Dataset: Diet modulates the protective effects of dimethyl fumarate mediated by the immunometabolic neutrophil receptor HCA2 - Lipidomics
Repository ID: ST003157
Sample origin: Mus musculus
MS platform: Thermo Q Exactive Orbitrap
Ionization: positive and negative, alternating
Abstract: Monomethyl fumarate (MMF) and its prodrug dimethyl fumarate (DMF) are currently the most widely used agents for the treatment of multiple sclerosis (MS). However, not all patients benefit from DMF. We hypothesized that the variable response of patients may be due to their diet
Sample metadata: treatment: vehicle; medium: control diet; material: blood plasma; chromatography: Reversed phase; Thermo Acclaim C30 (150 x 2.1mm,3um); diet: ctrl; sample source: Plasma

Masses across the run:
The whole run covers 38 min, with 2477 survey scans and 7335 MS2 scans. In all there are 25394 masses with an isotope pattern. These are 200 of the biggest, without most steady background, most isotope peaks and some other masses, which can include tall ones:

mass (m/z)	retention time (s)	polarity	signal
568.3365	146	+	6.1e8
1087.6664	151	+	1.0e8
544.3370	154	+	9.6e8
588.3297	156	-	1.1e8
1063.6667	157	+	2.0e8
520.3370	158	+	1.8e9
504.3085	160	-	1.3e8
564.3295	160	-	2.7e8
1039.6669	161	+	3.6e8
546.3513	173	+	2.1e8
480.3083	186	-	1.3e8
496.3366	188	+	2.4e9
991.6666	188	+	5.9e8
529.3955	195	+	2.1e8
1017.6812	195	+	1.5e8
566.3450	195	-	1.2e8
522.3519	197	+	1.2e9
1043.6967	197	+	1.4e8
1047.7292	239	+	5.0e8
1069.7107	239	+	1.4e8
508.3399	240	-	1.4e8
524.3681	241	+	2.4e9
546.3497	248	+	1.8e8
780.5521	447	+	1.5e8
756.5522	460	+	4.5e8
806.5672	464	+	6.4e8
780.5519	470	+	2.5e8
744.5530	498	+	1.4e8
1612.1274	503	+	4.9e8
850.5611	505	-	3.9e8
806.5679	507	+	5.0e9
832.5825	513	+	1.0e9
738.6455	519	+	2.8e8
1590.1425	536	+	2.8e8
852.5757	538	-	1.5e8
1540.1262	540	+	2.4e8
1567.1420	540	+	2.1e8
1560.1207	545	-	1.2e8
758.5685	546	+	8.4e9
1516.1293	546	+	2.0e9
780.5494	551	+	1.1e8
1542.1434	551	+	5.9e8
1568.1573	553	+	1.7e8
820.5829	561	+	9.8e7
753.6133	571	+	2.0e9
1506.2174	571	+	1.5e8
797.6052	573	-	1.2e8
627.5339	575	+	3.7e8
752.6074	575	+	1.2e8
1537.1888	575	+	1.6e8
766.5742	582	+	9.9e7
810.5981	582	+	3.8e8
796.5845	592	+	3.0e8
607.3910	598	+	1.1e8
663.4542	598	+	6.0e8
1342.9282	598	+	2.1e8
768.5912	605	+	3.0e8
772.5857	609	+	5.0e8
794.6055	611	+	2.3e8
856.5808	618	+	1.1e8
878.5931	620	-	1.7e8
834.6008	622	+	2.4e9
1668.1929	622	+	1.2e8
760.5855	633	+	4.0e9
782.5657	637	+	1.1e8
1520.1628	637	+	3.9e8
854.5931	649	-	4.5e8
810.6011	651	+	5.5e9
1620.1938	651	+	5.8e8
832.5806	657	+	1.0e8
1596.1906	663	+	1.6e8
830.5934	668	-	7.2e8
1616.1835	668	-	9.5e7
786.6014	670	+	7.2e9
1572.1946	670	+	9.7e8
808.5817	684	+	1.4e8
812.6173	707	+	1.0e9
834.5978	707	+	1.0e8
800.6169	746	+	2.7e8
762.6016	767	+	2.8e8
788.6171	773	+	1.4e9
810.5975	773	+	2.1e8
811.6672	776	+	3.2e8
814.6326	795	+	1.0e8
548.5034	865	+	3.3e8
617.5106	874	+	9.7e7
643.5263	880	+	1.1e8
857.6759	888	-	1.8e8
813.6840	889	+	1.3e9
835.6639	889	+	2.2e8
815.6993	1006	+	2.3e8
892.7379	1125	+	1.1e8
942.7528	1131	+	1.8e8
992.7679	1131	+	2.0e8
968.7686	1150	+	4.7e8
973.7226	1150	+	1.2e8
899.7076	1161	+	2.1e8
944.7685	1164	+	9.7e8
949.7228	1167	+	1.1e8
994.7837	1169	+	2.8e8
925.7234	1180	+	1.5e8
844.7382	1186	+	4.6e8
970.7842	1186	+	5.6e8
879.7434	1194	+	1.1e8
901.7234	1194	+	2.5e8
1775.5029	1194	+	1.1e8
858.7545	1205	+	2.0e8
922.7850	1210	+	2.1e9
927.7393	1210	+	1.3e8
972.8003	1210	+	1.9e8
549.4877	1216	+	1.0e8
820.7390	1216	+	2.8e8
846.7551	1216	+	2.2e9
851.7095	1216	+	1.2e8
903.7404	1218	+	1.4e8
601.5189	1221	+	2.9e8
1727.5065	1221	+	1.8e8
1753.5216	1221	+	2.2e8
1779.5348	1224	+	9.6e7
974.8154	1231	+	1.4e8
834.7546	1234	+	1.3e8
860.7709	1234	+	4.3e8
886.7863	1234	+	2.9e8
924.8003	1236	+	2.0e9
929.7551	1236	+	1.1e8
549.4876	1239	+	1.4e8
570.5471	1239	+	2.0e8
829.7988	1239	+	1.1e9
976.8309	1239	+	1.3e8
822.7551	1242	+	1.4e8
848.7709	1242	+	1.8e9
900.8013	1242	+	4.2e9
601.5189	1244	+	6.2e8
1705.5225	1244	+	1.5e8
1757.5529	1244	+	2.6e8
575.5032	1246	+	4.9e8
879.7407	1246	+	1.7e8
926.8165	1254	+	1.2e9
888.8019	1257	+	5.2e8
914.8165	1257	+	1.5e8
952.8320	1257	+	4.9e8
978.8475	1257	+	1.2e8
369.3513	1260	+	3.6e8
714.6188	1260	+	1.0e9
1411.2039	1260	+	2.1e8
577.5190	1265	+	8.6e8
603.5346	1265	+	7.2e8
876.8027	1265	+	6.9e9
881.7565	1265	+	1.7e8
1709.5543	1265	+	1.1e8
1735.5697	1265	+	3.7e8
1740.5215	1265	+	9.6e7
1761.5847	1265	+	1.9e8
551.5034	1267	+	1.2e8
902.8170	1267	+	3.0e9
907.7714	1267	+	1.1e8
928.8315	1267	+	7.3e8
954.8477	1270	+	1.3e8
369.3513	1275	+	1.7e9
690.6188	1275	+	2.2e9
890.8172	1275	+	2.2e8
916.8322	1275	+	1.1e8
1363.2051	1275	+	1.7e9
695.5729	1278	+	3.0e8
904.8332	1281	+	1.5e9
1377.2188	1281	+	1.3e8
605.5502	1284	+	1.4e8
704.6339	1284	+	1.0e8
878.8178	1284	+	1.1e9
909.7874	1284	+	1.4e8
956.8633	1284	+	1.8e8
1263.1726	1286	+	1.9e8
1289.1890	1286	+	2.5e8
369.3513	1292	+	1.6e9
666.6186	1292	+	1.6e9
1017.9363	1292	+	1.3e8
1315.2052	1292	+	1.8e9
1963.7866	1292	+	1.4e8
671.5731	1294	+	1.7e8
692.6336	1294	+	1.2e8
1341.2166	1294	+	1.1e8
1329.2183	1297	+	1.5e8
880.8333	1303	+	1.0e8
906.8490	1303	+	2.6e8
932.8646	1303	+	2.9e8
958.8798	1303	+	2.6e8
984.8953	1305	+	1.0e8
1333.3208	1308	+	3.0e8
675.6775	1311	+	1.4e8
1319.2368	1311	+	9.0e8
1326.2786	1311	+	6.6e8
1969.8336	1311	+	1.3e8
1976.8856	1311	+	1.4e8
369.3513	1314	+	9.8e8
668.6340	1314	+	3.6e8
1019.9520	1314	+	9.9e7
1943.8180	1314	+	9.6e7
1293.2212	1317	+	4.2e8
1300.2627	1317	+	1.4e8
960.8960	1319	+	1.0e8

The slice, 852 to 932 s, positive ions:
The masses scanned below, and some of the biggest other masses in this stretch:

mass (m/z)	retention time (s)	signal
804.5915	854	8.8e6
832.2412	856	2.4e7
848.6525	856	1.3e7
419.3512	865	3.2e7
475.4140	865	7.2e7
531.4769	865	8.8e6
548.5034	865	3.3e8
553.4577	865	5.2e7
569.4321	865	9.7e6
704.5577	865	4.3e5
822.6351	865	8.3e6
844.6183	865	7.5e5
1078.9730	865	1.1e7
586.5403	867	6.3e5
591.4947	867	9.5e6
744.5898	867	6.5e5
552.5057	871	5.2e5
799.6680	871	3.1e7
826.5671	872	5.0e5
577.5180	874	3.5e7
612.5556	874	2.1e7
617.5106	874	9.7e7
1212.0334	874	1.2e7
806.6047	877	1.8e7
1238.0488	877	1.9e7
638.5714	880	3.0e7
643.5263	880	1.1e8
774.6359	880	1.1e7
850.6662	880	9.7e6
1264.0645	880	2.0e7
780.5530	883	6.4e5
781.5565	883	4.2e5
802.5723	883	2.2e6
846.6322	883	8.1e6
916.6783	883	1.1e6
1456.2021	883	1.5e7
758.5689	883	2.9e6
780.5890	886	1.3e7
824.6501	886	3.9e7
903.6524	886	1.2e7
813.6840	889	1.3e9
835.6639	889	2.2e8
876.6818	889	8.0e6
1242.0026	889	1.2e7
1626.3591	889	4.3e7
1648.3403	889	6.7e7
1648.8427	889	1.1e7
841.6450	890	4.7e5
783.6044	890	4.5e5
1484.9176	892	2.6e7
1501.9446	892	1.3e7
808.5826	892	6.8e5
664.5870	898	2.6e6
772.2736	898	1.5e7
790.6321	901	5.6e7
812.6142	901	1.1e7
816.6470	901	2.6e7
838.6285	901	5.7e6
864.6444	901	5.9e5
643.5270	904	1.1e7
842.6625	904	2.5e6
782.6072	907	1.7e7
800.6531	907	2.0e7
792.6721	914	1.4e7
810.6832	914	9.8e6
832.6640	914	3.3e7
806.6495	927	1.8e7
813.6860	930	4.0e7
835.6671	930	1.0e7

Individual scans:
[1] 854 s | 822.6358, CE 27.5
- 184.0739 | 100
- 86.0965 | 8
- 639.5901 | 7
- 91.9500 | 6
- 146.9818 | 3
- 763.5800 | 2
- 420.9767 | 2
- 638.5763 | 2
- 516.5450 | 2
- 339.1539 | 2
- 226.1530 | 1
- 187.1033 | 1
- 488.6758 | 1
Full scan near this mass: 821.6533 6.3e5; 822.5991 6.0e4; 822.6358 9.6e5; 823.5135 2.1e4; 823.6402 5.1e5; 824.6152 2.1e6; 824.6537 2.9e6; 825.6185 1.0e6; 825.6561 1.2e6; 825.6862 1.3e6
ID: Probably PC O-40:5, C48H88NO7P, as [M+H]+. Confidence 0.74.
Peak formulas, by exact mass:
  86.0965 C5H12N+
  184.0739 C5H15NO4P+

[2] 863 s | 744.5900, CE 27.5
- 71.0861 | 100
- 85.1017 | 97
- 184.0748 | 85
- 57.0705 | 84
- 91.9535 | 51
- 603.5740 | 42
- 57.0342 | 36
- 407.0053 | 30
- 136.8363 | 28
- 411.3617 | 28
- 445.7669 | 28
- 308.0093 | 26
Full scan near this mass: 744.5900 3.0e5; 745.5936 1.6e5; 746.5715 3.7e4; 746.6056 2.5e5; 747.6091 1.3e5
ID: Composition C42H83NO7P+; not identified further. Confidence 0.98. Likely class: Glycerophospholipids.
Peak formulas, by exact mass:
  57.0342 C3H5O+
  57.0705 C4H9+
  71.0861 C5H11+
  85.1017 C6H13+
  184.0748 C5H15NO4P+
  603.5740 C40H75O3+ (loss of C2H8NO4P)

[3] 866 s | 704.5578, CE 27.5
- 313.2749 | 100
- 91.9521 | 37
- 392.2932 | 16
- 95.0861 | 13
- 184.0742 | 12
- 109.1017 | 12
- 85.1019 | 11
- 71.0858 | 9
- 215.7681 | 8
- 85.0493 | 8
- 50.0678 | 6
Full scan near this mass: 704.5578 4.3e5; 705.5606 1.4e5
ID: [M+H]+ of PE O-34:1, C39H78NO7P. Confidence 0.91.
Peak formulas, by exact mass:
  71.0858 C5H11+
  85.1019 C6H13+
  95.0861 C7H11+
  109.1017 C8H13+
  184.0742 C5H15NO4P+
  313.2749 C19H37O3+
  392.2932 C20H43NO4P+

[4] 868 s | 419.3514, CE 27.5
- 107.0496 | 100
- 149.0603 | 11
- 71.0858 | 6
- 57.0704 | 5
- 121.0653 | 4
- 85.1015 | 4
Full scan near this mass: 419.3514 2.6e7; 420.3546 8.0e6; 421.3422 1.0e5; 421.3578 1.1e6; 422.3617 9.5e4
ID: Composition C27H47O3+; not identified further. Confidence 1.00. Likely class: Fatty Acyls.
Peak formulas, by exact mass:
  57.0704 C4H9+
  71.0858 C5H11+
  107.0496 C7H7O+
  149.0603 C9H9O2+

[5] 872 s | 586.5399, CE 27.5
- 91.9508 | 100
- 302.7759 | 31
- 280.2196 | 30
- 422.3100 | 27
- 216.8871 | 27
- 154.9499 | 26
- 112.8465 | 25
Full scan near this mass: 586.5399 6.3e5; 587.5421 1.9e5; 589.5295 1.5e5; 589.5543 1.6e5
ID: Composition C35H72NO5+; not identified further. Another ion of the same compound would help confirm this. Much of the strong signal is not assigned to this ion.

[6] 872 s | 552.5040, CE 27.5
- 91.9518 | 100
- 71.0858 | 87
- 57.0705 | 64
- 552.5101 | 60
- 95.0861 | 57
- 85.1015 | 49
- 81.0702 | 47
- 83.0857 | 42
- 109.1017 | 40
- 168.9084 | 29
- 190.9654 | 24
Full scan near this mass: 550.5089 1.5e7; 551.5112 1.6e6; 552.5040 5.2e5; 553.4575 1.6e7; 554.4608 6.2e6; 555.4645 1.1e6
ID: Low-mass fragments fit 109.1017 C8H13+, 95.0861 C7H11+, 85.1015 C6H13+, 83.0857 C6H11+, 81.0702 C6H9+, 71.0858 C5H11+, 57.0705 C4H9+. No formula scored well. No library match.

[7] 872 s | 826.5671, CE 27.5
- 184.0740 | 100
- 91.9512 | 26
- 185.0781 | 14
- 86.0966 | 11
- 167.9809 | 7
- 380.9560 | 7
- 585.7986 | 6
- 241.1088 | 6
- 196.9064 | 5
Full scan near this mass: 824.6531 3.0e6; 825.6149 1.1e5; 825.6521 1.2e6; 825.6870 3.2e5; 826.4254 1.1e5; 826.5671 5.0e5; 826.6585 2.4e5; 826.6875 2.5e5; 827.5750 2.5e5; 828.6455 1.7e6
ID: Ion formula probably C47H82NNaO7P+. Confidence 0.84. Likely class: Glycerophospholipids. Another ion of the same compound would help confirm this. The spectrum may be mixed.
Peak formulas, by exact mass:
  86.0966 C5H12N+

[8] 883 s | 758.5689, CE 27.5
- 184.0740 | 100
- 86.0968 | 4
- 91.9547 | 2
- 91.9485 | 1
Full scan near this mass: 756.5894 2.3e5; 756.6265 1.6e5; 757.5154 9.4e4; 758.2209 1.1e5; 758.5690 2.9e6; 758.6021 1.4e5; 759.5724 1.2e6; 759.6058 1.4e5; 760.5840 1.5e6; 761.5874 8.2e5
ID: [M+H]+ of PC 34:2, C42H80NO8P. Confidence 0.91.
Peak formulas, by exact mass:
  86.0968 C5H12N+
  184.0740 C5H15NO4P+

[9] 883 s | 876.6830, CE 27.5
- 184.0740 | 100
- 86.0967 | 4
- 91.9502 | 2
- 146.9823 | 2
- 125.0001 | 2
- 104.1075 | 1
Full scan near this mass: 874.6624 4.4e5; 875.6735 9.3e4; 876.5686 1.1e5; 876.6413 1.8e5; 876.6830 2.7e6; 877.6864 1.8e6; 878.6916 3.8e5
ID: [M+H]+ of PC O-44:6, C52H94NO7P. Confidence 0.97.
Peak formulas, by exact mass:
  86.0967 C5H12N+
  184.0740 C5H15NO4P+

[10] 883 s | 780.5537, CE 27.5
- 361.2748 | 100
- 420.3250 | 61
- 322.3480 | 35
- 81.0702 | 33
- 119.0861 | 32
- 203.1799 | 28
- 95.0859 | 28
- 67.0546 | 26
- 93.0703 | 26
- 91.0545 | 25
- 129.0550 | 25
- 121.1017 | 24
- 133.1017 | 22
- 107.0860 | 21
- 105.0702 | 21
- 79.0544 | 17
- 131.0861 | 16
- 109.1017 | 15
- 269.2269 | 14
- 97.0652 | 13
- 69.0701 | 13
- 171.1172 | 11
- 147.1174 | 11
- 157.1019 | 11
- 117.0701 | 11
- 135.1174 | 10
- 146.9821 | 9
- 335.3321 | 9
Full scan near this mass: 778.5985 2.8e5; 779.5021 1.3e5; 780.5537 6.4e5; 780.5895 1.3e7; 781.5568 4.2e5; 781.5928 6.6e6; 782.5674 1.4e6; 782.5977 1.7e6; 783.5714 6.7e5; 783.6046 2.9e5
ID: Composition C44H79NO8P+; not identified further. Confidence 0.95. Likely class: Glycerophospholipids.
Peak formulas, by exact mass:
  67.0546 C5H7+
  69.0701 C5H9+
  79.0544 C6H7+
  81.0702 C6H9+
  91.0545 C7H7+
  93.0703 C7H9+
  95.0859 C7H11+
  97.0652 C6H9O+
  105.0702 C8H9+
  107.0860 C8H11+
  109.1017 C8H13+
  117.0701 C9H9+
  119.0861 C9H11+
  121.1017 C9H13+
  129.0550 C6H9O3+
  131.0861 C10H11+
  133.1017 C10H13+
  135.1174 C10H15+
  147.1174 C11H15+
  157.1019 C12H13+
  171.1172 C13H15+
  203.1799 C15H23+
  269.2269 C20H29+
  322.3480 C22H44N+
  335.3321 C23H43O+
  361.2748 C23H37O3+

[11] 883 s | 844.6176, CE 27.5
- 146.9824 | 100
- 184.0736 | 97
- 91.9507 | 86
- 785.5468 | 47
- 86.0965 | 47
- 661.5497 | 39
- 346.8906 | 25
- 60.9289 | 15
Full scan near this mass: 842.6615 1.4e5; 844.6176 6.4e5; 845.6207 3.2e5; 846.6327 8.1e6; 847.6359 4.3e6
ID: This mass peaks at the same time as that of scan 1, and together they fit one molecule, C48H88NO7P, as [M+H]+ there and [M+Na]+ here. The ion is then C48H88NNaO7P+.
Peak formulas, by exact mass:
  86.0965 C5H12N+
  146.9824 C2H5NaO4P+
  785.5468 C45H79NaO7P+ (loss of C3H9N)

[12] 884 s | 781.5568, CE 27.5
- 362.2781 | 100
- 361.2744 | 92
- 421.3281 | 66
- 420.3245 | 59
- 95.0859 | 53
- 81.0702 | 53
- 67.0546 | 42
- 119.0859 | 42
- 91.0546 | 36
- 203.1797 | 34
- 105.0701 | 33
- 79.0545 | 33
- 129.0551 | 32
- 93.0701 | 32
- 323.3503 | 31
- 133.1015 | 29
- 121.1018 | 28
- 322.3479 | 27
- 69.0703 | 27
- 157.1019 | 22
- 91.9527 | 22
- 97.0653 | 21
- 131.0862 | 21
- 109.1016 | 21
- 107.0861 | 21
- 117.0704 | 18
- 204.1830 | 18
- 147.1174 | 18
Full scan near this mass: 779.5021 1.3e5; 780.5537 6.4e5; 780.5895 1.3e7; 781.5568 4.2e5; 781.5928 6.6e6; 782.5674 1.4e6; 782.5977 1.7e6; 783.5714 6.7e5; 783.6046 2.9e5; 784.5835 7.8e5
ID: Composition C44H79NO8P+; not identified further. Confidence 0.93. Likely class: Glycerophospholipids. What was isolated is the M+1 isotope of that ion. The spectrum may be mixed.

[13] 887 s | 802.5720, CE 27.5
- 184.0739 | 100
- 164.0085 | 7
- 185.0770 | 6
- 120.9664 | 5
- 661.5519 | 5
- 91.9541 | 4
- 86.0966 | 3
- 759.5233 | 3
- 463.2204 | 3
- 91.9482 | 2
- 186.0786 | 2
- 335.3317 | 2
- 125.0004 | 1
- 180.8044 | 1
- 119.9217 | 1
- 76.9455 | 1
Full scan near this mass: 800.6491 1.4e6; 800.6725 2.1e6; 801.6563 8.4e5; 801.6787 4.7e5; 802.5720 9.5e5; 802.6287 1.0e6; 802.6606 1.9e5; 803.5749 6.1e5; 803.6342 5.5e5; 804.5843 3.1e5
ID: Composition C45H82NNaO7P+; not identified further. Confidence 0.96. Likely class: Glycerophospholipids. Another ion of the same compound would help confirm this.
Peak formulas, by exact mass:
  164.0085 C2H8NNaO4P+
  661.5519 C43H74NaO3+ (loss of C2H8NO4P)

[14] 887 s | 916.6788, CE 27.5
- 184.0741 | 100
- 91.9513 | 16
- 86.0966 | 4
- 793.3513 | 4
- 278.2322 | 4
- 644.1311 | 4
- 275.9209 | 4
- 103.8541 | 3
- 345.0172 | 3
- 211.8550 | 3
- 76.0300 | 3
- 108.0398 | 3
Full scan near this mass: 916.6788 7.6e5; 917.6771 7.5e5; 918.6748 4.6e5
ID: Fragments are those of a phosphatidylcholine. Mass fits PC 46:7, C54H94NO8P, as [M+H]+. Only the total of carbons and double bonds is known.
Peak formulas, by exact mass:
  86.0966 C5H12N+
  184.0741 C5H15NO4P+

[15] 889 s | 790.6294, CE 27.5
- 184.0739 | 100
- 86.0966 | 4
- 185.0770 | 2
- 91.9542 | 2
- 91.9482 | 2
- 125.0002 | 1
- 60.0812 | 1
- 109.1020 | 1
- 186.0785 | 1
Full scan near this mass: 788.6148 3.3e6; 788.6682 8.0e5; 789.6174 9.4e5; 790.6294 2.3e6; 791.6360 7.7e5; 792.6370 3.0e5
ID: phosphatidylcholine; PC 36:0; C44H88NO8P; [M+H]+. Only the total of carbons and double bonds is known.
Peak formulas, by exact mass:
  86.0966 C5H12N+
  184.0739 C5H15NO4P+

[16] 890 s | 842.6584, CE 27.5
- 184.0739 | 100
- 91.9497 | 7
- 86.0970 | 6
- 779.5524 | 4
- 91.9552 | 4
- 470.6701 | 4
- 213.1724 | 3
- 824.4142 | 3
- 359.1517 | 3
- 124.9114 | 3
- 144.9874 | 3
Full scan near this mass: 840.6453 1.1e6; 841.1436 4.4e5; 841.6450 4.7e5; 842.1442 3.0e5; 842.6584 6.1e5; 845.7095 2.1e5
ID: [M+H]+ of PC 40:2, C48H92NO8P (rule-based lipid annotation). Sum composition; the individual chains are not resolved.
Peak formulas, by exact mass:
  86.0970 C5H12N+
  184.0739 C5H15NO4P+

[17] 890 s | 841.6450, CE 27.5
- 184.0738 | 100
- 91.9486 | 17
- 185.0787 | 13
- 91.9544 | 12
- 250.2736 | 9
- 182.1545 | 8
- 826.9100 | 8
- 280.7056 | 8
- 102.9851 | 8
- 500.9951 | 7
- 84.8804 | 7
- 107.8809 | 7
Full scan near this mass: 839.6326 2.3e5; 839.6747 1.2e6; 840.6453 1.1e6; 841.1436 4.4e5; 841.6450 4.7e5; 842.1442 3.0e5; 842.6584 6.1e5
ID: Ion formula probably C45H91N2NaO8P+. Another ion of the same compound would help confirm this. Confidence 0.54.
Peak formulas, by exact mass:
  182.1545 C11H20NO+

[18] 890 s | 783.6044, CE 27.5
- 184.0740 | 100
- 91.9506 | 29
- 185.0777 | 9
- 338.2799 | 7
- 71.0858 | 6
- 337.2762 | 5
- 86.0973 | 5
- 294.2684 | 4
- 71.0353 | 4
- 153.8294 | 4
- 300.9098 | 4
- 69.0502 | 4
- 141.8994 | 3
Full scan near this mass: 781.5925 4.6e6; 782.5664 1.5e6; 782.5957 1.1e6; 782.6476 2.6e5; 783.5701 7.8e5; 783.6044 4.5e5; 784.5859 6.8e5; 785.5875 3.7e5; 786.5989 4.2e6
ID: Low-mass fragments fit 86.0973 C5H12N+, 71.0858 C5H11+. No formula scored well. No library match. The spectrum may be mixed.

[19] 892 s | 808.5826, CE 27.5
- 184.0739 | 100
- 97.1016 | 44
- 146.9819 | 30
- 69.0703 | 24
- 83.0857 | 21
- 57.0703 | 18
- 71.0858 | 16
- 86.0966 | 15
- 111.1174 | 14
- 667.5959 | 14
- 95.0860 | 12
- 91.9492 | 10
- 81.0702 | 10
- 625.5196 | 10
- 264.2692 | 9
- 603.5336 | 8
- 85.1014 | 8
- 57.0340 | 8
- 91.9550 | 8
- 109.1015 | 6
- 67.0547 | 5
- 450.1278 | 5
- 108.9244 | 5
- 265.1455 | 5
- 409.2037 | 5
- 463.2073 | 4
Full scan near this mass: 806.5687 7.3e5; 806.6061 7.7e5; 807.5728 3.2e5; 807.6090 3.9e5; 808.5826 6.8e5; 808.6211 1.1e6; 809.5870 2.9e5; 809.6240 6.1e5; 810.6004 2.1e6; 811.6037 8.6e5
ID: Composition C44H84NNaO8P+; not identified further. Confidence 0.98. Likely class: Glycerophospholipids. Another ion of the same compound would help confirm this.
Peak formulas, by exact mass:
  57.0340 C3H5O+
  57.0703 C4H9+
  67.0547 C5H7+
  69.0703 C5H9+
  71.0858 C5H11+
  81.0702 C6H9+
  83.0857 C6H11+
  85.1014 C6H13+
  86.0966 C5H12N+
  95.0860 C7H11+
  97.1016 C7H13+
  109.1015 C8H13+
  111.1174 C8H15+
  146.9819 C2H5NaO4P+
  264.2692 C18H34N+
  265.1455 C15H21O4+

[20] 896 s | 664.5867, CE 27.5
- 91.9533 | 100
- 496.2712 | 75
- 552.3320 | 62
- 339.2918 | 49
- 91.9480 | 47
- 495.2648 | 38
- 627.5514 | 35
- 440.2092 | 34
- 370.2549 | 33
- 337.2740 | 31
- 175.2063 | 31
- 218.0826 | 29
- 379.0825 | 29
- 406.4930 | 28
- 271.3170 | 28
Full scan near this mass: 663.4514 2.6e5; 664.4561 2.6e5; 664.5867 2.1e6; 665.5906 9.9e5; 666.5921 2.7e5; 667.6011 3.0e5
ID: Ion formula probably C41H78NO5+. Much of the strong signal is not assigned to this ion.

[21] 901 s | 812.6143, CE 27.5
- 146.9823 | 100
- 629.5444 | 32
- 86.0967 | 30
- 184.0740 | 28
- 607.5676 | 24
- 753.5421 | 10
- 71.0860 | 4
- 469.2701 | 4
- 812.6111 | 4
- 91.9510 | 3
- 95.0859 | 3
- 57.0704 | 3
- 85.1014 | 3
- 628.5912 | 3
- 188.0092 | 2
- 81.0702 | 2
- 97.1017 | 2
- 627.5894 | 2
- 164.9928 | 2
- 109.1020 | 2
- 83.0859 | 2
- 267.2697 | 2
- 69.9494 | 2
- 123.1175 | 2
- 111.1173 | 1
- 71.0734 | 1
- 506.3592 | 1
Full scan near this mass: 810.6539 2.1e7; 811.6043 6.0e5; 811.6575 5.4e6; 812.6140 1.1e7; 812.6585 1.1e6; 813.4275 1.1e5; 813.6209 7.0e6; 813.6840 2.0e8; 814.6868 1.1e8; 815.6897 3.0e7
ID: Appears at about the same time as scan 15, and the two masses fit one molecule, C44H88NO8P, as [M+H]+ there and [M+Na]+ here. That would make the ion C44H88NNaO8P+.
Peak formulas, by exact mass:
  71.0860 C5H11+
  81.0702 C6H9+
  83.0859 C6H11+
  86.0967 C5H12N+
  95.0859 C7H11+
  97.1017 C7H13+
  109.1020 C8H13+
  111.1173 C8H15+
  123.1175 C9H15+
  146.9823 C2H5NaO4P+
  753.5421 C41H79NaO8P+ (loss of C3H9N)
  812.6111 C44H88NNaO8P+ precursor

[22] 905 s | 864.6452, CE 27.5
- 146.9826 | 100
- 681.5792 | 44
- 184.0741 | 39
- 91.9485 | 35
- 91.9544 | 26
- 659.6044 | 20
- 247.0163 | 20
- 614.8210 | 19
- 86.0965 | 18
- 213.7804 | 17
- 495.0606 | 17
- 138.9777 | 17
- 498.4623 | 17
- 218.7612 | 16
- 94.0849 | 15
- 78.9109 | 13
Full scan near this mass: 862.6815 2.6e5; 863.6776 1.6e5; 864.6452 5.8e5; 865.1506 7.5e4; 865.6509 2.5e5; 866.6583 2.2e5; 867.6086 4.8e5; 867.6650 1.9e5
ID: This mass peaks at the same time as that of scan 16, and together they fit one molecule, C48H92NO8P, as [M+H]+ there and [M+Na]+ here. [M+Na]+ of PC 40:2, C48H92NO8P. Another ion of the same compound would help confirm this. Confidence 0.92.
Peak formulas, by exact mass:
  86.0965 C5H12N+
  146.9826 C2H5NaO4P+
  498.4623 C32H61NNaO+

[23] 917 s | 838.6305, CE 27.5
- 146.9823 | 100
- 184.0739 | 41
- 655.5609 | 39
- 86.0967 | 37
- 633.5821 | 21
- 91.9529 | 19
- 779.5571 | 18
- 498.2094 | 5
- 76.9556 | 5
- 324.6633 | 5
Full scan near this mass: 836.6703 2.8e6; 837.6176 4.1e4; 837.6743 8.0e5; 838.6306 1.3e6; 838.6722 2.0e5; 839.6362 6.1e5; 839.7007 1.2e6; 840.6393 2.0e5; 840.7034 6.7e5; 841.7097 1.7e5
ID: [M+Na]+ of PC 38:1, C46H90NO8P. Another ion of the same compound would help confirm this. Confidence 0.91.
Peak formulas, by exact mass:
  86.0967 C5H12N+
  146.9823 C2H5NaO4P+
  779.5571 C43H81NaO8P+ (loss of C3H9N)

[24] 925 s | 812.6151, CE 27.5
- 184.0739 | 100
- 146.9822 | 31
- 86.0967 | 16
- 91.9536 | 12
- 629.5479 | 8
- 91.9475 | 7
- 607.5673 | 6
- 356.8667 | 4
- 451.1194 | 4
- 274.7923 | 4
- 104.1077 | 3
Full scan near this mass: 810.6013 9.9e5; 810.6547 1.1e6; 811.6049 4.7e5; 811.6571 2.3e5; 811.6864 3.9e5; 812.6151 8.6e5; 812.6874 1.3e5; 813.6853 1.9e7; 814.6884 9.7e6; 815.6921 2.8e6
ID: This mass peaks at the same time as that of scan 15, and together they fit one molecule, C44H88NO8P, as [M+H]+ there and [M+Na]+ here. Going by this scan only: Likely formula C46H86NO8P ([M+H]+, ion C46H87NO8P+). Confidence 0.93. Likely class: Glycerophospholipids.
Peak formulas, by exact mass:
  86.0967 C5H12N+
  184.0739 C5H15NO4P+
  607.5673 C39H75O4+

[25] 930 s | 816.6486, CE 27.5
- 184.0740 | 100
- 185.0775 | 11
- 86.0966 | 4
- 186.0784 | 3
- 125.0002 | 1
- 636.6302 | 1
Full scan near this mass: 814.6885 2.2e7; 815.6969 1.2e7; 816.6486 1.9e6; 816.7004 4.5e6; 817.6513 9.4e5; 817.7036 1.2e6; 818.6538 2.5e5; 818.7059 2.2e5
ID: This mass peaks at the same time as that of scan 23, and together they fit one molecule, C46H90NO8P, as [M+Na]+ there and [M+H]+ here. So this ion is probably C46H91NO8P+.
Peak formulas, by exact mass:
  86.0966 C5H12N+
  184.0740 C5H15NO4P+

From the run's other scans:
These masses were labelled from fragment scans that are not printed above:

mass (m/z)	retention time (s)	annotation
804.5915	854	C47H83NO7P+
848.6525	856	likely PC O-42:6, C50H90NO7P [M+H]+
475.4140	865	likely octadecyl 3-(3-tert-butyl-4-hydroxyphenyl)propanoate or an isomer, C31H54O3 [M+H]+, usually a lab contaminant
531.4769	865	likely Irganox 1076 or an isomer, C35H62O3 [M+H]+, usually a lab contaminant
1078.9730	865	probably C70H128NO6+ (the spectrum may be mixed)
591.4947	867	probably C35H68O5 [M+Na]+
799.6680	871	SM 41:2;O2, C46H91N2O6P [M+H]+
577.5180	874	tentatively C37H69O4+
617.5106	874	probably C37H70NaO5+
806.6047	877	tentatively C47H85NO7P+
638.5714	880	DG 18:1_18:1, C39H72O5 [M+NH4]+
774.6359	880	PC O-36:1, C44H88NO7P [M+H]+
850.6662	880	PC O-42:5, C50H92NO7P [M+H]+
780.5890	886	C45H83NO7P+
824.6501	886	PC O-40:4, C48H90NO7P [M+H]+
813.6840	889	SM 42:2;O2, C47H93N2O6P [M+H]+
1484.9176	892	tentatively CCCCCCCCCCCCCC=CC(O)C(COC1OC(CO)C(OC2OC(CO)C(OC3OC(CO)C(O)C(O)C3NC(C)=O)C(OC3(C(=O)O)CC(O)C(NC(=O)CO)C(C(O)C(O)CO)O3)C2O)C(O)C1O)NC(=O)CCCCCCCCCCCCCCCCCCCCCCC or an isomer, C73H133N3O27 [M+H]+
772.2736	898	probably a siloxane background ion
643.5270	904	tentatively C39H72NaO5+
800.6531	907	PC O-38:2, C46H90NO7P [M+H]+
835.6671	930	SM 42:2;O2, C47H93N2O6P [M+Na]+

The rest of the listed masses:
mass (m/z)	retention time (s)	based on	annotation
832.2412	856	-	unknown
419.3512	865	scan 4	C27H47O3+
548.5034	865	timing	probably [M+NH4]+ of the molecule that gives 531.4769 (likely Irganox 1076 or an isomer), usually a lab contaminant
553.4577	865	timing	probably [M+Na]+ of the molecule that gives 531.4769 (likely Irganox 1076 or an isomer), usually a lab contaminant
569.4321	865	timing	probably [M+K]+ of the molecule that gives 531.4769 (likely Irganox 1076 or an isomer), usually a lab contaminant
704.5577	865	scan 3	PE O-34:1, C39H78NO7P [M+H]+
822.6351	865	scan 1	likely PC O-40:5, C48H88NO7P [M+H]+
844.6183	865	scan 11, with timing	probably [M+Na]+ of the molecule that gives 822.6351 (likely PC O-40:5)
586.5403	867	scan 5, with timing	probably [M+NH4]+ of the molecule that gives 591.4947 (C35H68O5)
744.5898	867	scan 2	C42H83NO7P+
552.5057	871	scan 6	unknown
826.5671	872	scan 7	tentatively C47H82NNaO7P+ (the spectrum may be mixed)
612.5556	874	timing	probably [M+NH4]+ of the molecule that gives 617.5106 (C37H70O5)
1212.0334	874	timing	probably [2M+Na]+ of the molecule that gives 617.5106 (C37H70O5)
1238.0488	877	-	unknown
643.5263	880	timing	probably [M+Na]+ of the molecule that gives 638.5714 (DG 18:1_18:1)
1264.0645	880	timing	probably [2M+Na]+ of the molecule that gives 638.5714 (DG 18:1_18:1)
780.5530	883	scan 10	C44H79NO8P+
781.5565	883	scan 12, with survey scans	probably an isotope peak of 780.5530
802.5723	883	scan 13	probably C45H82NNaO7P+
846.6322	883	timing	probably [M+Na]+ of the molecule that gives 824.6501 (PC O-40:4)
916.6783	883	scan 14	PC 46:7, C54H94NO8P [M+H]+
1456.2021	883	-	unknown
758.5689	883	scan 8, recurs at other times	PC 34:2, C42H80NO8P [M+H]+ (perhaps background, or a peak's tail)
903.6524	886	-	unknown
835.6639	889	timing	probably [M+Na]+ of the molecule that gives 813.6840 (SM 42:2;O2)
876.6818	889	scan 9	PC O-44:6, C52H94NO7P [M+H]+
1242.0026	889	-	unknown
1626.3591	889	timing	probably [2M+H]+ of the molecule that gives 813.6840 (SM 42:2;O2)
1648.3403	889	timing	probably [2M+Na]+ of the molecule that gives 813.6840 (SM 42:2;O2)
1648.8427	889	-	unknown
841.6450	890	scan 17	tentatively C45H91N2NaO8P+
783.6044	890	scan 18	unknown
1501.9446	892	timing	probably [M+NH4]+ of the molecule that gives 1484.9176 (C73H133N3O27)
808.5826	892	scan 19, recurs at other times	probably C44H84NNaO8P+ (perhaps background, or a peak's tail)
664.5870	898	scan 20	tentatively C41H78NO5+ (the spectrum may be mixed)
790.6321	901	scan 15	PC 36:0, C44H88NO8P [M+H]+
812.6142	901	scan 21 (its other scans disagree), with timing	probably [M+Na]+ of the molecule that gives 790.6321 (PC 36:0)
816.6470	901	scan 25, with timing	probably [M+H]+ of the molecule that gives 838.6285 (likely PC 38:1)
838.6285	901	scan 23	likely PC 38:1, C46H90NO8P [M+Na]+
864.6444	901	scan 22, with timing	probably [M+Na]+ of the molecule that gives 842.6625 (PC 40:2)
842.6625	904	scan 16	PC 40:2, C48H92NO8P [M+H]+
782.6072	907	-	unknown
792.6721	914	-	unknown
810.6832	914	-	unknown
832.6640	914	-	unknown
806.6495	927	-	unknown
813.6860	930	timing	probably [M+H]+ of the molecule that gives 835.6671 (SM 42:2;O2)

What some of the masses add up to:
- At 865 s, 2 masses probably come from one molecule, likely PC O-40:5 (C48H88NO7P): 822.6351 [M+H]+ and 844.6183 [M+Na]+.
- At 865 s, 4 masses probably come from one molecule, likely Irganox 1076 or an isomer (C35H62O3), usually a lab contaminant: 531.4769 [M+H]+, 553.4577 [M+Na]+, 548.5034 [M+NH4]+ and 569.4321 [M+K]+.
- At 867 s, 2 masses probably come from one molecule, C35H68O5: 591.4947 [M+Na]+ and 586.5403 [M+NH4]+.
- At 874 s, 3 masses probably come from one molecule, C37H70O5: 617.5106 [M+Na]+, 612.5556 [M+NH4]+ and 1212.0334 [2M+Na]+.
- At 880 s, 3 masses probably come from one molecule, DG 18:1_18:1 (C39H72O5): 638.5714 [M+NH4]+, 643.5263 [M+Na]+ and 1264.0645 [2M+Na]+.
- At 886 s, 2 masses probably come from one molecule, PC O-40:4 (C48H90NO7P): 824.6501 [M+H]+ and 846.6322 [M+Na]+.
- At 889 s, 4 masses probably come from one molecule, SM 42:2;O2 (C47H93N2O6P): 813.6840 [M+H]+, 835.6639 [M+Na]+, 1626.3591 [2M+H]+ and 1648.3403 [2M+Na]+.
- At 892 s, 2 masses probably come from one molecule, tentatively CCCCCCCCCCCCCC=CC(O)C(COC1OC(CO)C(OC2OC(CO)C(OC3OC(CO)C(O)C(O)C3NC(C)=O)C(OC3(C(=O)O)CC(O)C(NC(=O)CO)C(C(O)C(O)CO)O3)C2O)C(O)C1O)NC(=O)CCCCCCCCCCCCCCCCCCCCCCC or an isomer (C73H133N3O27): 1484.9176 [M+H]+ and 1501.9446 [M+NH4]+.
- At 901 s, 2 masses probably come from one molecule, PC 36:0 (C44H88NO8P): 790.6321 [M+H]+ and 812.6142 [M+Na]+.
- At 901 s, 2 masses probably come from one molecule, likely PC 38:1 (C46H90NO8P): 838.6285 [M+Na]+ and 816.6470 [M+H]+.
- At 904 s, 2 masses probably come from one molecule, PC 40:2 (C48H92NO8P): 842.6625 [M+H]+ and 864.6444 [M+Na]+.
- At 930 s, 2 masses probably come from one molecule, SM 42:2;O2 (C47H93N2O6P): 835.6671 [M+Na]+ and 813.6860 [M+H]+.